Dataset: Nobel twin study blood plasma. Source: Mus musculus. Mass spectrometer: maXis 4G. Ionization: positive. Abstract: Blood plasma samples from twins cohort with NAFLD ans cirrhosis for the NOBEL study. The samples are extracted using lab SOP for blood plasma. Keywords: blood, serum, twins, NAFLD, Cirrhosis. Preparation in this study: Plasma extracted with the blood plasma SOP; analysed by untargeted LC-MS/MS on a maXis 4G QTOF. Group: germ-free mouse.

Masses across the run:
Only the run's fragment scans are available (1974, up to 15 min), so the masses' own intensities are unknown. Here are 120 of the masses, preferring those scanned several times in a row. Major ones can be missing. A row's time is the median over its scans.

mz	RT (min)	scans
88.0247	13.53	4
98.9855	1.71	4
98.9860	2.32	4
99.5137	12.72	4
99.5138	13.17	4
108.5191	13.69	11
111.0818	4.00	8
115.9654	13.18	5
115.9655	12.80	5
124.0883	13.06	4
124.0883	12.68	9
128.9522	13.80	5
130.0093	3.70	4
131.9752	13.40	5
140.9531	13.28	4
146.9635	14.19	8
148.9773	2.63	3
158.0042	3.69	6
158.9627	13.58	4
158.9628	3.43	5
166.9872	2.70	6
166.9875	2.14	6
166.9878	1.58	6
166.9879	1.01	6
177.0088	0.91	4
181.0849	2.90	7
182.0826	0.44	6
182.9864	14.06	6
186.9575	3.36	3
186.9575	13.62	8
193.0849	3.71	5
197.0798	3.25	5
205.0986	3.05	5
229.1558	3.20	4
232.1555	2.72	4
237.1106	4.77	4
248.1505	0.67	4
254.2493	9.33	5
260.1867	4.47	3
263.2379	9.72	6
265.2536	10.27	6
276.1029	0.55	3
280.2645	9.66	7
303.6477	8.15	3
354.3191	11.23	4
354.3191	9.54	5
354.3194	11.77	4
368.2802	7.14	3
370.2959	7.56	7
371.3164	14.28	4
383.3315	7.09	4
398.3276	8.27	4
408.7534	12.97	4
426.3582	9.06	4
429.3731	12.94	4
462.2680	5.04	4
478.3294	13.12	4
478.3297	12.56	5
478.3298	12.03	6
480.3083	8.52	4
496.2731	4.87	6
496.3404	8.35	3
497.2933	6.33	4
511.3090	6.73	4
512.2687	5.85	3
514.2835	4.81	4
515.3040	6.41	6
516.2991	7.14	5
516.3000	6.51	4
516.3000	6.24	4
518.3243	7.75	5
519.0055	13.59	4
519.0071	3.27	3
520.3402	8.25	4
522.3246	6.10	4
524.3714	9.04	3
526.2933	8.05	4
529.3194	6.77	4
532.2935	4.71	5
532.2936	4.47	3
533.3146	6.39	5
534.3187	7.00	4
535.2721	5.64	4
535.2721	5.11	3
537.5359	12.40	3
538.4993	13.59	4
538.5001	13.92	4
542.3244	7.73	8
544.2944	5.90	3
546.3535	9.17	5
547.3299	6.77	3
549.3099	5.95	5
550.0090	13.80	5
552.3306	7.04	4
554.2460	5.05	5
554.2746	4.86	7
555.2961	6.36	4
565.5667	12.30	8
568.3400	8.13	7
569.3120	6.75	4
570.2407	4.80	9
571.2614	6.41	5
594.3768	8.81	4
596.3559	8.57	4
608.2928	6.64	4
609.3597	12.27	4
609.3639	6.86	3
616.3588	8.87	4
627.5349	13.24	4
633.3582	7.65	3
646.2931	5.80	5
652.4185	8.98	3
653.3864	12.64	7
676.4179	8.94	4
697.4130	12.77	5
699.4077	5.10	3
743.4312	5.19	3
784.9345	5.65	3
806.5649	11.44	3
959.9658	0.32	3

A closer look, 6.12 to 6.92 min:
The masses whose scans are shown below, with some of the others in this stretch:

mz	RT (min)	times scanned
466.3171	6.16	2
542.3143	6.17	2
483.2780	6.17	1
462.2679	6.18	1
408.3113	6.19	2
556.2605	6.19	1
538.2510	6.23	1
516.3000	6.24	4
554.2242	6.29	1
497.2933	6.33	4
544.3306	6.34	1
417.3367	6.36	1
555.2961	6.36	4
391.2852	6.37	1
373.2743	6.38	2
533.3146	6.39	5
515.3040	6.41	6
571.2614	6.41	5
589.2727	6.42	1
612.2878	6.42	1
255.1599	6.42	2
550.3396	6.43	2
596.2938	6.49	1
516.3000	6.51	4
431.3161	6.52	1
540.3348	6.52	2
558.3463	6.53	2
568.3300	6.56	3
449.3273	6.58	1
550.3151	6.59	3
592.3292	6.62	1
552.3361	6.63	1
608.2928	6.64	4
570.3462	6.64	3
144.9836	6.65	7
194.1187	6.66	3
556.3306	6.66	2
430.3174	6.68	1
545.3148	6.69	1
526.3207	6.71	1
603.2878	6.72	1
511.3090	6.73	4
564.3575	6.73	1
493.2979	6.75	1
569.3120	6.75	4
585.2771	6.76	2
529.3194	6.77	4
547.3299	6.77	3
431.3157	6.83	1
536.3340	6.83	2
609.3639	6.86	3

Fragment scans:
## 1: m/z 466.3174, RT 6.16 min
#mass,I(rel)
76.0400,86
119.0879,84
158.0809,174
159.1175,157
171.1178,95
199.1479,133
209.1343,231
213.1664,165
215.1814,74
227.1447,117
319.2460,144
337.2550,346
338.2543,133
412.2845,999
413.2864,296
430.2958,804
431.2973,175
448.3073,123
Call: [M+H]+ of C26H43NO6. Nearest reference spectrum glycocholic acid, CC(CCC(=O)NCC(=O)O)C1CCC2C3C(O)CC4CC(O)CCC4(C)C3CC(O)C12C; the fit is partial, so an isomer is as likely.
Assigned peaks:
  159.1175 C12H15+
  171.1178 C13H15+
  209.1343 C16H17+
  213.1664 C16H21+
  215.1814 C16H23+
  227.1447 C16H19O+
  337.2550 C24H33O+
  338.2543 C16H36NO6+ (C10H8 lost)
  430.2958 C26H40NO4+ (2 H2O lost)
  448.3073 C26H42NO5+ (H2O lost)

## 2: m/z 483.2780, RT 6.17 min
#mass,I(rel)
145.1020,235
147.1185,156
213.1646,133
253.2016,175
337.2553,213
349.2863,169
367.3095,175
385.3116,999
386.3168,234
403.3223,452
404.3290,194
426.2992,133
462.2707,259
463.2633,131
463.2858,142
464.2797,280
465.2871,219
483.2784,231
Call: Tentative composition C26H43O6S+. This scan alone may not settle the call. Confidence 0.70.
Assigned peaks:
  145.1020 C11H13+
  147.1185 C11H15+
  213.1646 C16H21+
  253.2016 C16H29S+
  337.2553 C24H33O+
  385.3116 C26H41O2+ (H2O4S lost)
  403.3223 C26H43O3+ (SO3 lost)
  426.2992 C24H42O6+•
  483.2784 precursor

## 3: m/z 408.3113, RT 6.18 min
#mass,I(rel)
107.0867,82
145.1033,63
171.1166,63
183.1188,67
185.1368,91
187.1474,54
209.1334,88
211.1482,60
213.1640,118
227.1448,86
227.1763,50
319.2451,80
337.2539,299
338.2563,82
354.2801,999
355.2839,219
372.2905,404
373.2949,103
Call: Likely formula C24H41NO4 ([M+H]+, ion C24H42NO4+). Confidence 0.93.
Chance of each structure for C24H41NO4 [M+H]+:
  CC(CCC(N)=O)C1CCC2C3C(O)CC4CC(O)CCC4(C)C3CC(O)C12C: 49%
  CC(CCC(=O)O)C1CCC2C3C(O)CC4CC(N)CCC4(C)C3CC(O)C12C: 6%
  CC(CCC(N)=O)C1CCC2C3C(O)C(O)C4CC(O)CCC4(C)C3CCC12C (in silico): 3%
  something else: 42%
Assigned peaks:
  107.0867 C8H11+
  183.1188 C14H15+
  209.1334 C16H17+
  211.1482 C16H19+
  213.1640 C16H21+
  319.2451 C24H31+
  337.2539 C24H33O+
  354.2801 C24H36NO+ (3 H2O lost)
  372.2905 C24H38NO2+ (2 H2O lost)

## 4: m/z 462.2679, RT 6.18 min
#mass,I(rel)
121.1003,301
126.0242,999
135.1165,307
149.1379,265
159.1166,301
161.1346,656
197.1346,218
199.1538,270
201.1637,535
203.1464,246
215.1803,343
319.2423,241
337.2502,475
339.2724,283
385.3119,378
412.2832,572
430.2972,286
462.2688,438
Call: The ion is C26H40NO4S+. Possibly formed in the source.

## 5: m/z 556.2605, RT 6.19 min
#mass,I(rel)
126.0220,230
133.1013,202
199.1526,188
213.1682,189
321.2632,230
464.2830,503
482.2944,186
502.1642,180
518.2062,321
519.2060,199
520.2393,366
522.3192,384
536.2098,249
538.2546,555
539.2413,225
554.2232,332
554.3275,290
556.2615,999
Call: Losses from the precursor: H2O to 538.2546. Low-mass fragments fit 133.1013 C10H13+.

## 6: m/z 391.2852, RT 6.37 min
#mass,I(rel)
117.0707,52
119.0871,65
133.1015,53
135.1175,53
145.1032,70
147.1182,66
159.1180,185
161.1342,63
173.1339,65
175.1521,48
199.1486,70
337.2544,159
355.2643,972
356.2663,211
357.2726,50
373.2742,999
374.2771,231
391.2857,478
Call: The ion is C24H39O4+. Confidence 1.00.
Assigned peaks:
  117.0707 C9H9+
  119.0871 C9H11+
  133.1015 C10H13+
  135.1175 C10H15+
  147.1182 C11H15+
  159.1180 C12H15+
  161.1342 C12H17+
  173.1339 C13H17+
  199.1486 C15H19+ (C9H20O4 lost)
  337.2544 C24H33O+ (3 H2O lost)
  355.2643 C24H35O2+ (2 H2O lost)
  373.2742 C24H37O3+ (H2O lost)
  391.2857 precursor

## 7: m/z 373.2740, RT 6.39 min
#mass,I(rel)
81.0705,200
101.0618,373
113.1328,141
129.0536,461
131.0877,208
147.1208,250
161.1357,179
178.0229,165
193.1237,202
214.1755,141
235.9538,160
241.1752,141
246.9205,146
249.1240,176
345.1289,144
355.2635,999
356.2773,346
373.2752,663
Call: The ion is C24H37O3+. Much of the strong signal is not assigned to this ion.

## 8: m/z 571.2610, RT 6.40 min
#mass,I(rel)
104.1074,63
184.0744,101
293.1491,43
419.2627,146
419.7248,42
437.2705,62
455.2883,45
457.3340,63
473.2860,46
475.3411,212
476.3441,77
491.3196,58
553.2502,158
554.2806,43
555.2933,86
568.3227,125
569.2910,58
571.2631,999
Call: Losses from the precursor: H3PO4 to 473.2860. Low-mass fragments fit 104.1074 C5H14NO+.

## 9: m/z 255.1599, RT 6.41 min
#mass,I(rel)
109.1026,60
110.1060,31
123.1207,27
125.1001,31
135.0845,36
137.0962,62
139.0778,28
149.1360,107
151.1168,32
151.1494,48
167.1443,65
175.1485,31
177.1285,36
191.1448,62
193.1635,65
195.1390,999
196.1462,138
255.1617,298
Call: Likely formula C14H22O4 ([M+H]+, ion C14H23O4+). Confidence 0.85.
Assigned peaks:
  109.1026 C8H13+ (C6H10O4 lost)
  137.0962 C9H13O+ (C5H10O3 lost)
  151.1494 C11H19+ (C3H4O4 lost)
  167.1443 C11H19O+ (C3H4O3 lost)
  191.1448 C13H19O+ (CH2O2 + H2O lost)
  195.1390 C12H19O2+ (C2H4O2 lost)
  255.1617 precursor

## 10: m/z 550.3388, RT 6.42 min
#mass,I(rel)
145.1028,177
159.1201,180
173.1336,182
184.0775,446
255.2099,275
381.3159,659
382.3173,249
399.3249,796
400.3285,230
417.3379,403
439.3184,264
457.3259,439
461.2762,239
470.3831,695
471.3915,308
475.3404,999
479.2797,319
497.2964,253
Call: Tentative composition C27H52NO8S+.

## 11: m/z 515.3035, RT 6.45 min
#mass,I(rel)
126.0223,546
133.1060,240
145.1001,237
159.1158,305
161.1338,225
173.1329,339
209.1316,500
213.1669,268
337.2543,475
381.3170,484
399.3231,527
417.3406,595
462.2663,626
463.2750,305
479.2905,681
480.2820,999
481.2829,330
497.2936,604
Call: The ion is C27H47O7S+.

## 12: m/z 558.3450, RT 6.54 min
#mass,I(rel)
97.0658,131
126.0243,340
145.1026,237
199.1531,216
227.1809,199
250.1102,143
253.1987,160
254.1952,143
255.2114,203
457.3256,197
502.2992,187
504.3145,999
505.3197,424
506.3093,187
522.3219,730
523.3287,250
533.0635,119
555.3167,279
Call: Tentative composition C29H52NO7S+. Confidence 0.54.
Assigned peaks:
  97.0658 C6H9O+
  145.1026 C11H13+
  199.1531 C12H23S+
  227.1809 C17H23+
  250.1102 C13H16NO4+
  253.1987 C16H29S+
  254.1952 C15H28NS+
  255.2114 C19H27+
  506.3093 C29H46O5S+•

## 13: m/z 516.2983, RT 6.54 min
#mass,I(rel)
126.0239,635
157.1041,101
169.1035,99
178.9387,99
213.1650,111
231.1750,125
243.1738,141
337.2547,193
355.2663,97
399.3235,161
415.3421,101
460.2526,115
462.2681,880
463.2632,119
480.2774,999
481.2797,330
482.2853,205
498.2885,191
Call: Likely formula C26H45NO7S ([M+H]+, ion C26H46NO7S+).

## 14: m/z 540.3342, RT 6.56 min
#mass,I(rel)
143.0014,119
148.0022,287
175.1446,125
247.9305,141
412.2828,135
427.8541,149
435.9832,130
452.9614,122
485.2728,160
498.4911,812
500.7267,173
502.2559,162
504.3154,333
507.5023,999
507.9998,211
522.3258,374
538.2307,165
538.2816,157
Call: Tentative composition C29H50NO6S+. This scan alone may not settle the call. Much of the strong signal is not assigned to this ion.

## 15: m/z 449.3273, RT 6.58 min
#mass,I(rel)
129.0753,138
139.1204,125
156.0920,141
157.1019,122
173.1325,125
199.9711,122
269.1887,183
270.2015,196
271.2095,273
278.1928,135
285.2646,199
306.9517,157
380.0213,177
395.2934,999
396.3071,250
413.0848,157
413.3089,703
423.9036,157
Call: Tentative composition C27H45O5+. Much of the strong signal is not assigned to this ion.

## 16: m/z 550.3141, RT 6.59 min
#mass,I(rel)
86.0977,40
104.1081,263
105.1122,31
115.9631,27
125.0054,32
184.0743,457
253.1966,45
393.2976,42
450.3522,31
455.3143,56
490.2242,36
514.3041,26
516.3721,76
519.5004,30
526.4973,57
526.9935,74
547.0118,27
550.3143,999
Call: Tentatively the lipid PC 18:1;O2 (C26H50NO10P, [M+H-H2O]+). Confidence 0.58.
Assigned peaks:
  86.0977 C5H12N+
  104.1081 C5H14NO+
  184.0743 C5H15NO4P+
  253.1966 C19H25+
  550.3143 precursor

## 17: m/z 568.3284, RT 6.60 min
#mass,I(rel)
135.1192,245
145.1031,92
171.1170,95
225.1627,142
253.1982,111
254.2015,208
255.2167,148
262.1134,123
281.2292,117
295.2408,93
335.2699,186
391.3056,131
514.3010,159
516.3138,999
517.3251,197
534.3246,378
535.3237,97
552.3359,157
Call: Losses from the precursor: 3 H2O to 514.3010.

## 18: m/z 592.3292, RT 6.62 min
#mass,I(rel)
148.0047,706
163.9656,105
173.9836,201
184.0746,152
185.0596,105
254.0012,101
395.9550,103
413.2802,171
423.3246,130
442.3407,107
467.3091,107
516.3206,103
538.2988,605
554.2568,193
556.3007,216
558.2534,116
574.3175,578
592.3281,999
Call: Likely formula C30H51NO7S ([M+Na]+, ion C30H51NNaO7S+). Confidence 0.79.
Assigned peaks:
  163.9656 C3H2NO5S+
  173.9836 C3H5NNaO4S+
  184.0746 C10H11NNaO+
  185.0596 C10H10NaO2+
  413.2802 C22H39NO6+•
  423.3246 C27H44NaO2+ (C3H7NO5S lost)
  516.3206 C30H46NO4S+
  574.3175 C30H49NNaO6S+ (H2O lost)
  592.3281 precursor

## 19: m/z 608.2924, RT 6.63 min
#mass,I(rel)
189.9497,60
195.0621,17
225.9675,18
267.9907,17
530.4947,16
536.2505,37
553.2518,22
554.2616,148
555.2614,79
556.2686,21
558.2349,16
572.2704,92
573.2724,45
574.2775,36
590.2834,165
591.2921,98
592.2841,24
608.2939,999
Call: Losses from the precursor: H2O to 590.2834, 3 H2O to 554.2616.

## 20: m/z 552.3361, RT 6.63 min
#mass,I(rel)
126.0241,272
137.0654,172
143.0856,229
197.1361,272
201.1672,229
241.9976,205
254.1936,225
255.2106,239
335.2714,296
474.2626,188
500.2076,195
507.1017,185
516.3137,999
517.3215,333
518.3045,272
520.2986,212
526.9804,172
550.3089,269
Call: Tentative composition C30H50NO6S+. This ion alone may not settle the call.

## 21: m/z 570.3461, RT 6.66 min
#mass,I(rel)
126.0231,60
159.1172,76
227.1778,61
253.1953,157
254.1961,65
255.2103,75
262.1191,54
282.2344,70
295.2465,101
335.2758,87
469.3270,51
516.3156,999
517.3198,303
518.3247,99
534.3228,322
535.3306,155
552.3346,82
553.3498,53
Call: Appears at about the same time as scan 18, and together they fit one molecule, C30H51NO7S, as [M+Na]+ there and [M+H]+ here. So this ion is probably C30H52NO7S+.
Assigned peaks:
  126.0231 C2H8NO3S+
  159.1172 C12H15+
  253.1953 C19H25+
  295.2465 C19H35S+
  516.3156 C30H46NO4S+ (3 H2O lost)

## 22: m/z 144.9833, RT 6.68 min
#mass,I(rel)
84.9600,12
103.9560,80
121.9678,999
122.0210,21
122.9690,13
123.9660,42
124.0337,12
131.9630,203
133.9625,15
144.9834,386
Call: Likely chromium adduct ion: CrC2H7NO3+. This scan alone may not settle the call. Confidence 0.72.

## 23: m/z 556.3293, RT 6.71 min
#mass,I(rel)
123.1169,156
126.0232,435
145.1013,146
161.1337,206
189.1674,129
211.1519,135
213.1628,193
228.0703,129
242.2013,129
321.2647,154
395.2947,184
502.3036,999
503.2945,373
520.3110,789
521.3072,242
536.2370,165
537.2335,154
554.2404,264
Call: Tentative composition C29H50NO7S+. Confidence 0.82. Likely class: Steroids and steroid derivatives.
Assigned peaks:
  123.1169 C9H15+
  126.0232 C2H8NO3S+
  145.1013 C11H13+
  161.1337 C12H17+
  189.1674 C11H25S+
  211.1519 C13H23S+
  228.0703 C10H14NO3S+
  395.2947 C27H39O2+
  502.3036 C29H44NO4S+ (3 H2O lost)
  503.2945 C25H45NO7S+•
  520.3110 C29H46NO5S+ (2 H2O lost)

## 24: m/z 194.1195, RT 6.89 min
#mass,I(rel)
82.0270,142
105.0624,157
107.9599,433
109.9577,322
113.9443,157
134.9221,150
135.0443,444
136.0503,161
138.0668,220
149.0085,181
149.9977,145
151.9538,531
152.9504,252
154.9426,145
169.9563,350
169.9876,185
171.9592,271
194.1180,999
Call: Unknown.

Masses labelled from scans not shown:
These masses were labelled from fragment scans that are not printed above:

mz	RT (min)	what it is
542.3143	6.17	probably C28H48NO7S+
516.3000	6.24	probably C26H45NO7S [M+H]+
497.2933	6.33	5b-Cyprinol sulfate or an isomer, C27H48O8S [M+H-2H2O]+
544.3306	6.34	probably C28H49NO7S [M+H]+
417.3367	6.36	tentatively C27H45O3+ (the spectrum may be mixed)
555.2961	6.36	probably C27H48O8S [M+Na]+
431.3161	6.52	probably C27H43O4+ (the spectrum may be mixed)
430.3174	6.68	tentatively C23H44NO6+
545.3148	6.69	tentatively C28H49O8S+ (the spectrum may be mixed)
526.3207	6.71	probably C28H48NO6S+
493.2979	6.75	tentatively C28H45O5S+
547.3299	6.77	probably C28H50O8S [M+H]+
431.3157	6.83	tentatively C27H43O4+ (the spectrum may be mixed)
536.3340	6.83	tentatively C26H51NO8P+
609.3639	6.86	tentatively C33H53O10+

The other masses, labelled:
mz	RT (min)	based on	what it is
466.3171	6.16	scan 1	tentatively glycocholic acid or an isomer, C26H43NO6 [M+H]+
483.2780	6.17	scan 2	tentatively C26H43O6S+
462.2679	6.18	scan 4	probably C26H40NO4S+
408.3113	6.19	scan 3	probably C24H41NO4 [M+H]+
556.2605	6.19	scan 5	not assigned
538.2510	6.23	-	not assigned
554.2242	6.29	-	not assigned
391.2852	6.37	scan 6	C24H39O4+
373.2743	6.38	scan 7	probably C24H37O3+ (the spectrum may be mixed)
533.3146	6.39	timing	probably [M+H]+ of the molecule that gives 497.2933 (5b-Cyprinol sulfate or an isomer)
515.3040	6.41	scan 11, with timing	probably [M+H-H2O]+ of the molecule that gives 497.2933 (5b-Cyprinol sulfate or an isomer)
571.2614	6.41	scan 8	not assigned
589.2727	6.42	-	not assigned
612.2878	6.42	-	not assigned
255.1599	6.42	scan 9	probably C14H22O4 [M+H]+
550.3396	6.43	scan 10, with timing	probably [M+NH4]+ of the molecule that gives 555.2961 (C27H48O8S)
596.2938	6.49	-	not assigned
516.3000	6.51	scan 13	probably C26H45NO7S [M+H]+
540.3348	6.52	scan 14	tentatively C29H50NO6S+ (the spectrum may be mixed)
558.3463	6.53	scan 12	tentatively C29H52NO7S+
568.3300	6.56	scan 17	not assigned
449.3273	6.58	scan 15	tentatively C27H45O5+ (the spectrum may be mixed)
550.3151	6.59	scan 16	tentatively PC 18:1;O2, C26H50NO10P [M+H-H2O]+
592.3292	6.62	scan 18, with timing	probably [M+Na]+ of the molecule that gives 570.3462 (C30H51NO7S)
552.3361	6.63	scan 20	tentatively C30H50NO6S+
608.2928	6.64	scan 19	not assigned
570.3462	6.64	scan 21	probably C30H51NO7S [M+H]+
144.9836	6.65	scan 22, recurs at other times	probably a chromium adduct ion (perhaps background, or a peak's tail)
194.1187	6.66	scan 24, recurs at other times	not assigned (perhaps background, or a peak's tail)
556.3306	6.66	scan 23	tentatively C29H50NO7S+
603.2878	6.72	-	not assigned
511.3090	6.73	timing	probably [M+H-2H2O]+ of the molecule that gives 547.3299 (C28H50O8S)
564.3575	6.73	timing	probably [M+NH4]+ of the molecule that gives 547.3299 (C28H50O8S)
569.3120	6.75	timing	probably [M+Na]+ of the molecule that gives 547.3299 (C28H50O8S)
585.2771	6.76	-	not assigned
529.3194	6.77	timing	probably [M+H-H2O]+ of the molecule that gives 547.3299 (C28H50O8S)

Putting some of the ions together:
- At 6.33 min, 3 masses probably come from one molecule, 5b-Cyprinol sulfate or an isomer (C27H48O8S): 497.2933 [M+H-2H2O]+, 533.3146 [M+H]+ and 515.3040 [M+H-H2O]+.
- At 6.36 min, 2 masses probably come from one molecule, C27H48O8S: 555.2961 [M+Na]+ and 550.3396 [M+NH4]+.
- At 6.64 min, 2 masses probably come from one molecule, C30H51NO7S: 570.3462 [M+H]+ and 592.3292 [M+Na]+.
- At 6.77 min, 5 masses probably come from one molecule, C28H50O8S: 547.3299 [M+H]+, 569.3120 [M+Na]+, 564.3575 [M+NH4]+, 529.3194 [M+H-H2O]+ and 511.3090 [M+H-2H2O]+.